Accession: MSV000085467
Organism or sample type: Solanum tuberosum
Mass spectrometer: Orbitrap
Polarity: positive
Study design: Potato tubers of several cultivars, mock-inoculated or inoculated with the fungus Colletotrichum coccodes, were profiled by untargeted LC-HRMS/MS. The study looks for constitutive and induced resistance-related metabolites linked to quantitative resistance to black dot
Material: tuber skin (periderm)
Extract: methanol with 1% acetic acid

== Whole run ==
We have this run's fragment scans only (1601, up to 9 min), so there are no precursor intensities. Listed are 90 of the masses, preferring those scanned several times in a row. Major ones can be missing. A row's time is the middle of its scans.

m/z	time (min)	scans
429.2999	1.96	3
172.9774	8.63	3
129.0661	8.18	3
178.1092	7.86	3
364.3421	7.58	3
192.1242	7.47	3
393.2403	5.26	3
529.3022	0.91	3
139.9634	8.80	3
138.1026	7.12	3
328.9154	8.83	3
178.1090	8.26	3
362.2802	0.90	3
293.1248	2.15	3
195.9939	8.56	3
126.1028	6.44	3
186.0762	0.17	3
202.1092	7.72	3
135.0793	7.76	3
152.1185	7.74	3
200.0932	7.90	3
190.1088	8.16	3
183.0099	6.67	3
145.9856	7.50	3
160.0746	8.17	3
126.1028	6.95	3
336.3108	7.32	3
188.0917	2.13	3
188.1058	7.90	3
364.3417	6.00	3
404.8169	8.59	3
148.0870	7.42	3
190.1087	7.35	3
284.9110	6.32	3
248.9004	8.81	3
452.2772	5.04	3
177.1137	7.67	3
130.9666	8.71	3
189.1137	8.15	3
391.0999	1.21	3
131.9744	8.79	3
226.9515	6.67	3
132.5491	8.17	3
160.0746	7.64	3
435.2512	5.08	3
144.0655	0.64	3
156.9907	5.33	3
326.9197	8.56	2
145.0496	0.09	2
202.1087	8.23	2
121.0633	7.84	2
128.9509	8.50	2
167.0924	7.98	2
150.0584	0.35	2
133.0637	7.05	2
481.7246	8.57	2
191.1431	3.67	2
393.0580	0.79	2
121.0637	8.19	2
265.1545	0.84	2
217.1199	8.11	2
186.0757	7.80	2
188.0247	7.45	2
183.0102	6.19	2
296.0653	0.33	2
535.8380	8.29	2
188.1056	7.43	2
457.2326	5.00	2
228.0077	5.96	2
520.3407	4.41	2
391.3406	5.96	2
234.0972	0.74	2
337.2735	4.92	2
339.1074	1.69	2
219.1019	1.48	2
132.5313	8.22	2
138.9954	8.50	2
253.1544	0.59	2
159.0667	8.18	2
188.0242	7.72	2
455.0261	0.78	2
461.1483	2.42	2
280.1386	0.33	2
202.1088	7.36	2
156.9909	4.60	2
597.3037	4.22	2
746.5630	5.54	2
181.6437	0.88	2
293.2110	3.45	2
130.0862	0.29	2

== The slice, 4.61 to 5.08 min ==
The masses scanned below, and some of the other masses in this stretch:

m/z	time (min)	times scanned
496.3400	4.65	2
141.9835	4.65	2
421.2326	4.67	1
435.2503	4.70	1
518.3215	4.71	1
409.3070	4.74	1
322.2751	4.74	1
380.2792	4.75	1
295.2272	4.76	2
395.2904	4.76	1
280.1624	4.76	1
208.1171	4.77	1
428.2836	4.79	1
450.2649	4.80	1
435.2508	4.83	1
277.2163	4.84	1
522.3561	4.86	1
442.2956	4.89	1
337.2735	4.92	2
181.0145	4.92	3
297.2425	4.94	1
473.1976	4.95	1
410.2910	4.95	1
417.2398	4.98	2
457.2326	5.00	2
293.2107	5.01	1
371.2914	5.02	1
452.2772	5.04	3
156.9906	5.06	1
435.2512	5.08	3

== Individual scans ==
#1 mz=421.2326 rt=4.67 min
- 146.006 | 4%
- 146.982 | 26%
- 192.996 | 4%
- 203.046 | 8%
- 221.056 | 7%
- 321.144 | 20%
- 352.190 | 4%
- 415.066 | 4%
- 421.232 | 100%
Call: C18H39NaO7P+; most likely C18H39O7P as [M+Na]+. No structure assigned. Estimated probability 0.98.
Ranked candidates for C18H39O7P [M+Na]+: Tri(butoxyethyl)phosphate, CCCCOCCOP(=O)(OCCOCCCC)OCCOCCCC (0.17); something else (0.83)
Annotated peaks: 421.232 C18H39NaO7P+ (precursor); 321.144 C12H27NaO6P+; 221.056 C6H15NaO5P+; 203.046 C6H13NaO4P+; 146.982 C2H5NaO4P+

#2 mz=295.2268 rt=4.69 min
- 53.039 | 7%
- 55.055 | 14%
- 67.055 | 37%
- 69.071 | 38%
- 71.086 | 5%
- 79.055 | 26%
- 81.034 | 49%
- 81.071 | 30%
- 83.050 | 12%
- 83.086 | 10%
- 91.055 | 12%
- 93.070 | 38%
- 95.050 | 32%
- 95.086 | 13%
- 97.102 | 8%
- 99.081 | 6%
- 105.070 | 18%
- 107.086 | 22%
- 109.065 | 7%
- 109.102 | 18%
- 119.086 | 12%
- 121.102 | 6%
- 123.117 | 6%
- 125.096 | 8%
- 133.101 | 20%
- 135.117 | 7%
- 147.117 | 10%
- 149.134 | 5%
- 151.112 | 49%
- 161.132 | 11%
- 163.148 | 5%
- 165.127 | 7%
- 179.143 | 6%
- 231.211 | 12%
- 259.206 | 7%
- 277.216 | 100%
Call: Probably FA 18:3;O, C18H30O3, as [M+H]+. Estimated probability 0.70.
Annotated peaks: 277.216 C18H29O2+ (loss of H2O); 259.206 C18H27O+ (loss of 2 H2O); 231.211 C17H27+ (loss of CH2O2 + H2O); 179.143 C12H19O+; 165.127 C11H17O+; 163.148 C12H19+; 161.132 C12H17+; 151.112 C10H15O+; 149.134 C11H17+; 147.117 C11H15+; 135.117 C10H15+; 133.101 C10H13+; 125.096 C8H13O+; 123.117 C9H15+; 121.102 C9H13+; 119.086 C9H11+; 109.102 C8H13+; 109.065 C7H9O+; 107.086 C8H11+; 105.070 C8H9+; 99.081 C6H11O+; 97.102 C7H13+; 95.086 C7H11+; 95.050 C6H7O+; 93.070 C7H9+; 91.055 C7H7+; 83.086 C6H11+; 83.050 C5H7O+; 81.071 C6H9+; 81.034 C5H5O+; 79.055 C6H7+; 71.086 C5H11+; 69.071 C5H9+; 67.055 C5H7+; 55.055 C4H7+; 53.039 C4H5+

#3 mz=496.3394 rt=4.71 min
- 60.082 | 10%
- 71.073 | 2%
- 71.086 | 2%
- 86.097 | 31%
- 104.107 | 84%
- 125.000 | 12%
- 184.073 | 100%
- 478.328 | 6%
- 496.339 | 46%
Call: lysophosphatidylcholine; LPC 16:0; C24H50NO7P; [M+H]+.
Annotated peaks: 496.339 C24H51NO7P+ (precursor); 478.328 C24H49NO6P+ (loss of H2O); 184.073 C5H15NO4P+; 125.000 C2H6O4P+; 104.107 C5H14NO+; 86.097 C5H12N+; 60.082 C3H10N+

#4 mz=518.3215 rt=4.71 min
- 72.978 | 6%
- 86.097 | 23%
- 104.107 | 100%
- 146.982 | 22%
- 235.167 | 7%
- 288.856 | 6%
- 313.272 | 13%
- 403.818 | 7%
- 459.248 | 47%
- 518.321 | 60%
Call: Comes out with scan 3, and together they fit one molecule, C24H50NO7P, as [M+H]+ there and [M+Na]+ here. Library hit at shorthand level: LPC 16:0 | C24H50NO7P | [M+Na]+.
Annotated peaks: 518.321 C24H50NNaO7P+ (precursor); 459.248 C21H41NaO7P+ (loss of C3H9N); 146.982 C2H5NaO4P+; 104.107 C5H14NO+; 86.097 C5H12N+

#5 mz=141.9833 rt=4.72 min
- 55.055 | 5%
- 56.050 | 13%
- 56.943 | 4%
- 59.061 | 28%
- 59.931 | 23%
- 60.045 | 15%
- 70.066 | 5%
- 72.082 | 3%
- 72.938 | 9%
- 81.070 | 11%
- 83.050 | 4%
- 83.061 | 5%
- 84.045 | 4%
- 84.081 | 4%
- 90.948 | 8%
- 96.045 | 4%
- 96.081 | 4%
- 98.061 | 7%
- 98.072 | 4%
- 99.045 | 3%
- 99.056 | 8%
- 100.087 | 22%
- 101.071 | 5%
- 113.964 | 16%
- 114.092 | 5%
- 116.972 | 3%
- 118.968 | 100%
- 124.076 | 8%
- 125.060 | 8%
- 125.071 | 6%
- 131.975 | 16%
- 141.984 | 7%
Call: Likely chromium adduct ion: CrC2H6N2O2+. Estimated probability 0.71.

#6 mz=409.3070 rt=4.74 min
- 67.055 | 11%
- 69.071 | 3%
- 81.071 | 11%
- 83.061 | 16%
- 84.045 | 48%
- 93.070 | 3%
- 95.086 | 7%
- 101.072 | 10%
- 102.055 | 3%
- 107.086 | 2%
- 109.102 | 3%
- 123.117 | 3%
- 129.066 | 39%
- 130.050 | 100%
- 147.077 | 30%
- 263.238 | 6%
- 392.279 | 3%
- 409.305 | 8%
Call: Tentatively the lipid FA 18:2 amide of glutamine (C23H40N2O4, [M+H]+). Estimated probability 0.55.
Annotated peaks: 409.305 C23H41N2O4+ (precursor); 263.238 C18H31O+; 147.077 C5H11N2O3+; 130.050 C5H8NO3+; 129.066 C5H9N2O2+; 101.072 C4H9N2O+; 95.086 C7H11+; 84.045 C4H6NO+; 83.061 C4H7N2+; 81.071 C6H9+; 67.055 C5H7+

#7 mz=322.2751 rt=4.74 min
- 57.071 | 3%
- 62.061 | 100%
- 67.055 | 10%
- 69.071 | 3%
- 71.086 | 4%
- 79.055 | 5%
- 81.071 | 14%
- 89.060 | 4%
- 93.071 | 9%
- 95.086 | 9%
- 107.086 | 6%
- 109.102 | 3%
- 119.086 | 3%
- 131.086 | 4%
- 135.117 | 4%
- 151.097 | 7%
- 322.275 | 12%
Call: Tentatively the lipid NAE 18:3 (C20H35NO2, [M+H]+). Estimated probability 0.95.
Annotated peaks: 322.275 C20H36NO2+ (precursor); 135.117 C10H15+; 107.086 C8H11+; 95.086 C7H11+; 93.071 C7H9+; 81.071 C6H9+; 79.055 C6H7+; 67.055 C5H7+; 62.061 C2H8NO+

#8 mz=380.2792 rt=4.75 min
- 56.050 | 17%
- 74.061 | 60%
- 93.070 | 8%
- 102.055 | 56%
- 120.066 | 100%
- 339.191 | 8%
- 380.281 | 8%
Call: C22H38NO4+; most likely C22H37NO4 as [M+H]+. No structure assigned. Estimated probability 0.97.
Annotated peaks: 380.281 C22H38NO4+ (precursor); 120.066 C4H10NO3+; 102.055 C4H8NO2+; 93.070 C7H9+; 74.061 C3H8NO+; 56.050 C3H6N+

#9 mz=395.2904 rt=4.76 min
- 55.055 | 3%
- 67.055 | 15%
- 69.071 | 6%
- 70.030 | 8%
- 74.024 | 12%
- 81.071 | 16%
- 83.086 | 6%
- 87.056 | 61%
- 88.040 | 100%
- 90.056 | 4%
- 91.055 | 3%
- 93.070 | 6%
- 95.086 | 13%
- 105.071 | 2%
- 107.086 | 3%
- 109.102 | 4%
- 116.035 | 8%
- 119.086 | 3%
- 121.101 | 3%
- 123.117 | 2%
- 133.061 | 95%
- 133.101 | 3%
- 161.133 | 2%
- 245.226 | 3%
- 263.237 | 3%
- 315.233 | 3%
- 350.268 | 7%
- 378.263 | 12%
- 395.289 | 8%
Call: Tentatively the lipid FA 18:2 amide of asparagine (C22H38N2O4, [M+H]+). Estimated probability 0.70.
Annotated peaks: 395.289 C22H39N2O4+ (precursor); 378.263 C22H36NO4+ (loss of NH3); 350.268 C21H36NO3+ (loss of CH3NO); 133.061 C4H9N2O3+; 116.035 C4H6NO3+; 109.102 C8H13+; 95.086 C7H11+; 93.070 C7H9+; 88.040 C3H6NO2+; 87.056 C3H7N2O+; 83.086 C6H11+; 81.071 C6H9+; 74.024 C2H4NO2+; 70.030 C3H4NO+; 69.071 C5H9+; 67.055 C5H7+

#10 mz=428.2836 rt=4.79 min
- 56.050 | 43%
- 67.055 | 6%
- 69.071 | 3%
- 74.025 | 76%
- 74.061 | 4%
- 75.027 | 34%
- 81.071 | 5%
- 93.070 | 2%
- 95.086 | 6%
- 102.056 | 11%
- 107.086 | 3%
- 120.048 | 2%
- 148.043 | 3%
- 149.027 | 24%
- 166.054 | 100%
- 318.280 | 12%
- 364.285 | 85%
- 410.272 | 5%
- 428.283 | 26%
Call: C23H42NO4S+; most likely C23H41NO4S as [M+H]+. No structure assigned. Estimated probability 0.98.
Annotated peaks: 428.283 C23H42NO4S+ (precursor); 410.272 C23H40NO3S+ (loss of H2O); 364.285 C22H38NO3+ (loss of CH4OS); 318.280 C21H36NO+; 166.054 C5H12NO3S+; 149.027 C5H9O3S+; 102.056 C4H8NO2+; 95.086 C7H11+; 81.071 C6H9+; 74.025 C2H4NO2+; 67.055 C5H7+; 56.050 C3H6N+

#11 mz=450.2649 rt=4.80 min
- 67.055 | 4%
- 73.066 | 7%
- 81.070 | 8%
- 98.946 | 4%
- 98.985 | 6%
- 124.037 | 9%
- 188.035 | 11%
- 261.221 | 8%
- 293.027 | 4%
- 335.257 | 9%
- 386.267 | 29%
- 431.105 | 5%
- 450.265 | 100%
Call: Elutes with scan 10, and together they fit one molecule, C23H41NO4S, as [M+H]+ there and [M+Na]+ here. That would make the ion C23H41NNaO4S+.
Annotated peaks: 450.265 C23H41NNaO4S+ (precursor); 386.267 C22H37NNaO3+ (loss of CH4OS); 124.037 C4H7NNaO2+; 81.070 C6H9+; 73.066 C4H9O+; 67.055 C5H7+

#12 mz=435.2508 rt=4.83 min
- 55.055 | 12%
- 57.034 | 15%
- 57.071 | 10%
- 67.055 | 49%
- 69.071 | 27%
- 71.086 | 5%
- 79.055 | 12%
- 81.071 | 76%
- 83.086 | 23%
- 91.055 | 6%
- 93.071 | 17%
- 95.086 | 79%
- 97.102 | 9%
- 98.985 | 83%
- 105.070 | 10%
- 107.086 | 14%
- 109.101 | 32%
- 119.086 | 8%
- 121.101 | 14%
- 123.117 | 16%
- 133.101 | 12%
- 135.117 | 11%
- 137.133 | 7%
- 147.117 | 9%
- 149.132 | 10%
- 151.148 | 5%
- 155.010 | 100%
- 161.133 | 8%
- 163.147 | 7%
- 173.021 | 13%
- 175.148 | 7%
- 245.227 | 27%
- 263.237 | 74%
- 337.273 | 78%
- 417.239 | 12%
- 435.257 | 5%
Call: Tentatively the lipid LPA 18:2 (C21H39O7P, [M+H]+). Estimated probability 0.51.
Annotated peaks: 435.257 C21H40O7P+ (precursor); 417.239 C21H38O6P+ (loss of H2O); 337.273 C21H37O3+ (loss of H3PO4); 263.237 C18H31O+; 245.227 C18H29+; 175.148 C13H19+; 173.021 C3H10O6P+; 161.133 C12H17+; 155.010 C3H8O5P+; 151.148 C11H19+; 149.132 C11H17+; 147.117 C11H15+; 137.133 C10H17+; 135.117 C10H15+; 133.101 C10H13+; 123.117 C9H15+; 121.101 C9H13+; 119.086 C9H11+; 109.101 C8H13+; 107.086 C8H11+; 105.070 C8H9+; 98.985 H4O4P+; 97.102 C7H13+; 95.086 C7H11+; 93.071 C7H9+; 91.055 C7H7+; 83.086 C6H11+; 81.071 C6H9+; 79.055 C6H7+; 71.086 C5H11+; 69.071 C5H9+; 67.055 C5H7+; 57.071 C4H9+; 57.034 C3H5O+; 55.055 C4H7+

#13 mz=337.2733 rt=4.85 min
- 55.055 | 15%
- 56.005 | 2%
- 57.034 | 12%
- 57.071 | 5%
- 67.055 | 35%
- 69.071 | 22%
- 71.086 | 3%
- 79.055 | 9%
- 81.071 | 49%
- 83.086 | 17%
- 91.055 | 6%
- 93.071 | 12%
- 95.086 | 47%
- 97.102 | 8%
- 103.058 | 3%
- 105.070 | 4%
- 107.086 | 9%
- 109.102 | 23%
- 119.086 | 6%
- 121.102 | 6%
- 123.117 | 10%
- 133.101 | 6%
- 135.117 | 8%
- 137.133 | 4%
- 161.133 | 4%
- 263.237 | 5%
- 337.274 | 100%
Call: Probably MG 18:2, C21H38O4, as [M+H-H2O]+. Estimated probability 0.70.
Annotated peaks: 337.274 C21H37O3+ (precursor); 263.237 C18H31O+ (loss of C3H6O2); 161.133 C12H17+; 137.133 C10H17+; 135.117 C10H15+; 133.101 C10H13+; 123.117 C9H15+; 121.102 C9H13+; 119.086 C9H11+; 109.102 C8H13+; 107.086 C8H11+; 105.070 C8H9+; 97.102 C7H13+; 95.086 C7H11+; 93.071 C7H9+; 91.055 C7H7+; 83.086 C6H11+; 81.071 C6H9+; 79.055 C6H7+; 71.086 C5H11+; 69.071 C5H9+; 67.055 C5H7+; 57.071 C4H9+; 57.034 C3H5O+; 55.055 C4H7+

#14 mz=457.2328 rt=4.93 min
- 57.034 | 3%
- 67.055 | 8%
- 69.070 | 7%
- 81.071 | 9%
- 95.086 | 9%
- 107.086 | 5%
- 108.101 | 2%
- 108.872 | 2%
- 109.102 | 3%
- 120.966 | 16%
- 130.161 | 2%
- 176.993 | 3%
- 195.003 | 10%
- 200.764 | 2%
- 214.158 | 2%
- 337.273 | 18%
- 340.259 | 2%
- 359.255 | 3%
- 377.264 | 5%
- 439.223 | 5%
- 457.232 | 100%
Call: Tentatively the lipid LPA 18:2 (C21H39O7P, [M+Na]+). Estimated probability 0.52.
Annotated peaks: 457.232 C21H39NaO7P+ (precursor); 439.223 C21H37NaO6P+ (loss of H2O); 359.255 C21H36NaO3+ (loss of H3PO4); 337.273 C19H38NaO3+; 195.003 C3H9NaO6P+; 176.993 C3H7NaO5P+; 109.102 C8H13+; 107.086 C8H11+; 95.086 C7H11+; 81.071 C6H9+; 69.070 C5H9+; 67.055 C5H7+; 57.034 C3H5O+

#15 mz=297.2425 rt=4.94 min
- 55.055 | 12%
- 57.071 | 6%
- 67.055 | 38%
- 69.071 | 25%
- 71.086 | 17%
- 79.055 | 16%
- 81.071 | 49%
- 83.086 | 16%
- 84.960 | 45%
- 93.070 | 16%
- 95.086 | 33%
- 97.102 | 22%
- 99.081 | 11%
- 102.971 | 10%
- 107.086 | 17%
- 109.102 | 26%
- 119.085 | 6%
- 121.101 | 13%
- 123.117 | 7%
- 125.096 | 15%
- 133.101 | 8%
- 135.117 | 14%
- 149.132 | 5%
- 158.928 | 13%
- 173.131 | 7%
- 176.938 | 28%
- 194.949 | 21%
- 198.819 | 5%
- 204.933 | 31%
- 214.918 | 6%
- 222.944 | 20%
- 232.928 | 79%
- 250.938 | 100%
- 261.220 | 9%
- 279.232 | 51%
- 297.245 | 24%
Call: Ion formula C18H33O3+; adduct and structure open. Estimated probability 0.97.
Annotated peaks: 297.245 C18H33O3+ (precursor); 279.232 C18H31O2+ (loss of H2O); 261.220 C18H29O+ (loss of 2 H2O); 149.132 C11H17+; 135.117 C10H15+; 133.101 C10H13+; 125.096 C8H13O+; 123.117 C9H15+; 121.101 C9H13+; 119.085 C9H11+; 109.102 C8H13+; 107.086 C8H11+; 99.081 C6H11O+; 97.102 C7H13+; 95.086 C7H11+; 93.070 C7H9+; 83.086 C6H11+; 81.071 C6H9+; 79.055 C6H7+; 71.086 C5H11+; 69.071 C5H9+; 67.055 C5H7+; 57.071 C4H9+; 55.055 C4H7+

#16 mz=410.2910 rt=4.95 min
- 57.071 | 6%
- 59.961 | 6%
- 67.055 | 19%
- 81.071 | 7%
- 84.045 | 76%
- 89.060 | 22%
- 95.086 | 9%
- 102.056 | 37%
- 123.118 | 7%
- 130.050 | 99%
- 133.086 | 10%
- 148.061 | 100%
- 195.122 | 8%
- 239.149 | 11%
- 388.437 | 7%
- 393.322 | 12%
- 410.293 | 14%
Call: C23H40NO5+; most likely C23H39NO5 as [M+H]+. No structure assigned. Estimated probability 0.95. Likely class: Carboxylic acids and derivatives.
Annotated peaks: 410.293 C23H40NO5+ (precursor); 195.122 C8H19O5+; 148.061 C5H10NO4+; 130.050 C5H8NO3+; 123.118 C9H15+; 102.056 C4H8NO2+; 95.086 C7H11+; 84.045 C4H6NO+; 81.071 C6H9+; 67.055 C5H7+; 57.071 C4H9+

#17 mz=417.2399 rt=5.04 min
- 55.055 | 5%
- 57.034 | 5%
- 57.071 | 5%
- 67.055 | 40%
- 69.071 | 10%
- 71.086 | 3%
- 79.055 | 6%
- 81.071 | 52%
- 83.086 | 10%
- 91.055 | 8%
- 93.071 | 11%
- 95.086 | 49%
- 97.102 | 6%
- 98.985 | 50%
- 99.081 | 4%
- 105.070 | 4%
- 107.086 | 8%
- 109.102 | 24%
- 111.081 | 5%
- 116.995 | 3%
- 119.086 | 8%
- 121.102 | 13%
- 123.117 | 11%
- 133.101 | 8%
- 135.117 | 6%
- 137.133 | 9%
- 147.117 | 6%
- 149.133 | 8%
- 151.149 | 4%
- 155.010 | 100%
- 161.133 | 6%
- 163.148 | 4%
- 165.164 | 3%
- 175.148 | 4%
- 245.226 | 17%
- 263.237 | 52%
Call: Tentative composition C21H38O6P+. Estimated probability 0.64.
Ranked candidates for C21H37O6P [M+H]+: CPA(18:2(9Z,12Z)/0:0), CCCCCC=CCC=CCCCCCCCC(=O)OCC1COP(=O)(O)O1 (0.43); something else (0.57)
Annotated peaks: 263.237 C18H31O+; 245.226 C18H29+; 175.148 C13H19+; 161.133 C12H17+; 155.010 C3H8O5P+; 151.149 C11H19+; 149.133 C11H17+; 147.117 C11H15+; 137.133 C10H17+; 135.117 C10H15+; 133.101 C10H13+; 123.117 C9H15+; 121.102 C9H13+; 119.086 C9H11+; 111.081 C7H11O+; 109.102 C8H13+; 107.086 C8H11+; 105.070 C8H9+; 98.985 H4O4P+; 97.102 C7H13+; 95.086 C7H11+; 93.071 C7H9+; 91.055 C7H7+; 83.086 C6H11+; 81.071 C6H9+; 79.055 C6H7+; 69.071 C5H9+; 67.055 C5H7+; 57.071 C4H9+; 57.034 C3H5O+; 55.055 C4H7+

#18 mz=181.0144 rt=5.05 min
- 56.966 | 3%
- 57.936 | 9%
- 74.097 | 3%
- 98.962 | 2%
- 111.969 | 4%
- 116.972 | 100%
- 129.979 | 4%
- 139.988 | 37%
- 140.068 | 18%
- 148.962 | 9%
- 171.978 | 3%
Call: Reads as inorganic or metal-containing ion. Estimated probability 0.80.

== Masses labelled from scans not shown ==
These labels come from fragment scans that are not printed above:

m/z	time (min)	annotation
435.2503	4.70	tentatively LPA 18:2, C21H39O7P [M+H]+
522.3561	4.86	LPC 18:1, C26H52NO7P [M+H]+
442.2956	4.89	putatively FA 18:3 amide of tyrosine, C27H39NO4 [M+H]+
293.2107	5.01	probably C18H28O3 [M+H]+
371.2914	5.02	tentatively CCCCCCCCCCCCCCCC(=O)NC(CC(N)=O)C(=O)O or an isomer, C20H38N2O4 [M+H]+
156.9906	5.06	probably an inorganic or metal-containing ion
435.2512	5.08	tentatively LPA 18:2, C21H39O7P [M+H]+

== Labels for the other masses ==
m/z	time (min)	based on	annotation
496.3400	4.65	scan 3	LPC 16:0, C24H50NO7P [M+H]+
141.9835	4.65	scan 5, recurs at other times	probably a chromium adduct ion (perhaps background, or a peak's tail)
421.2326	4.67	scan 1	probably C18H39O7P [M+Na]+
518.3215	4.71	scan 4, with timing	probably [M+Na]+ of the molecule that gives 496.3400 (LPC 16:0)
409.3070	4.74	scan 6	tentatively FA 18:2 amide of glutamine, C23H40N2O4 [M+H]+
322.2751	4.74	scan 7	tentatively NAE 18:3, C20H35NO2 [M+H]+
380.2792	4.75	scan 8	probably C22H37NO4 [M+H]+
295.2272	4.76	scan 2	likely FA 18:3;O, C18H30O3 [M+H]+
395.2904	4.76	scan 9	tentatively FA 18:2 amide of asparagine, C22H38N2O4 [M+H]+
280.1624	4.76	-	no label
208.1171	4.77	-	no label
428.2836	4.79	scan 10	probably C23H41NO4S [M+H]+
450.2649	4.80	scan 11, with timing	probably [M+Na]+ of the molecule that gives 428.2836 (C23H41NO4S)
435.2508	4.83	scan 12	tentatively LPA 18:2, C21H39O7P [M+H]+
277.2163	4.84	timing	probably [M+H-H2O]+ of the molecule that gives 295.2272 (likely FA 18:3;O)
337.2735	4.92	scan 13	likely MG 18:2, C21H38O4 [M+H-H2O]+
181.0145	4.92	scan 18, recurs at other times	probably an inorganic or metal-containing ion (perhaps background, or a peak's tail)
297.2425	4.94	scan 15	C18H33O3+
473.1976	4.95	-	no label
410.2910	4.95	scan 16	probably C23H39NO5 [M+H]+
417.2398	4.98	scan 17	tentatively C21H38O6P+
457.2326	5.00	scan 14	tentatively LPA 18:2, C21H39O7P [M+Na]+
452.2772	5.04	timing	probably [M+NH4]+ of the molecule that gives 457.2326 (tentatively LPA 18:2)

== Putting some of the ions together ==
- At 4.65 min, 2 masses probably come from one molecule, LPC 16:0 (C24H50NO7P): 496.3400 [M+H]+ and 518.3215 [M+Na]+.
- At 4.76 min, 2 masses probably come from one molecule, likely FA 18:3;O (C18H30O3): 295.2272 [M+H]+ and 277.2163 [M+H-H2O]+.
- At 4.79 min, 2 masses probably come from one molecule, C23H41NO4S: 428.2836 [M+H]+ and 450.2649 [M+Na]+.
- At 5.00 min, 2 masses probably come from one molecule, tentatively LPA 18:2 (C21H39O7P): 457.2326 [M+Na]+ and 452.2772 [M+NH4]+.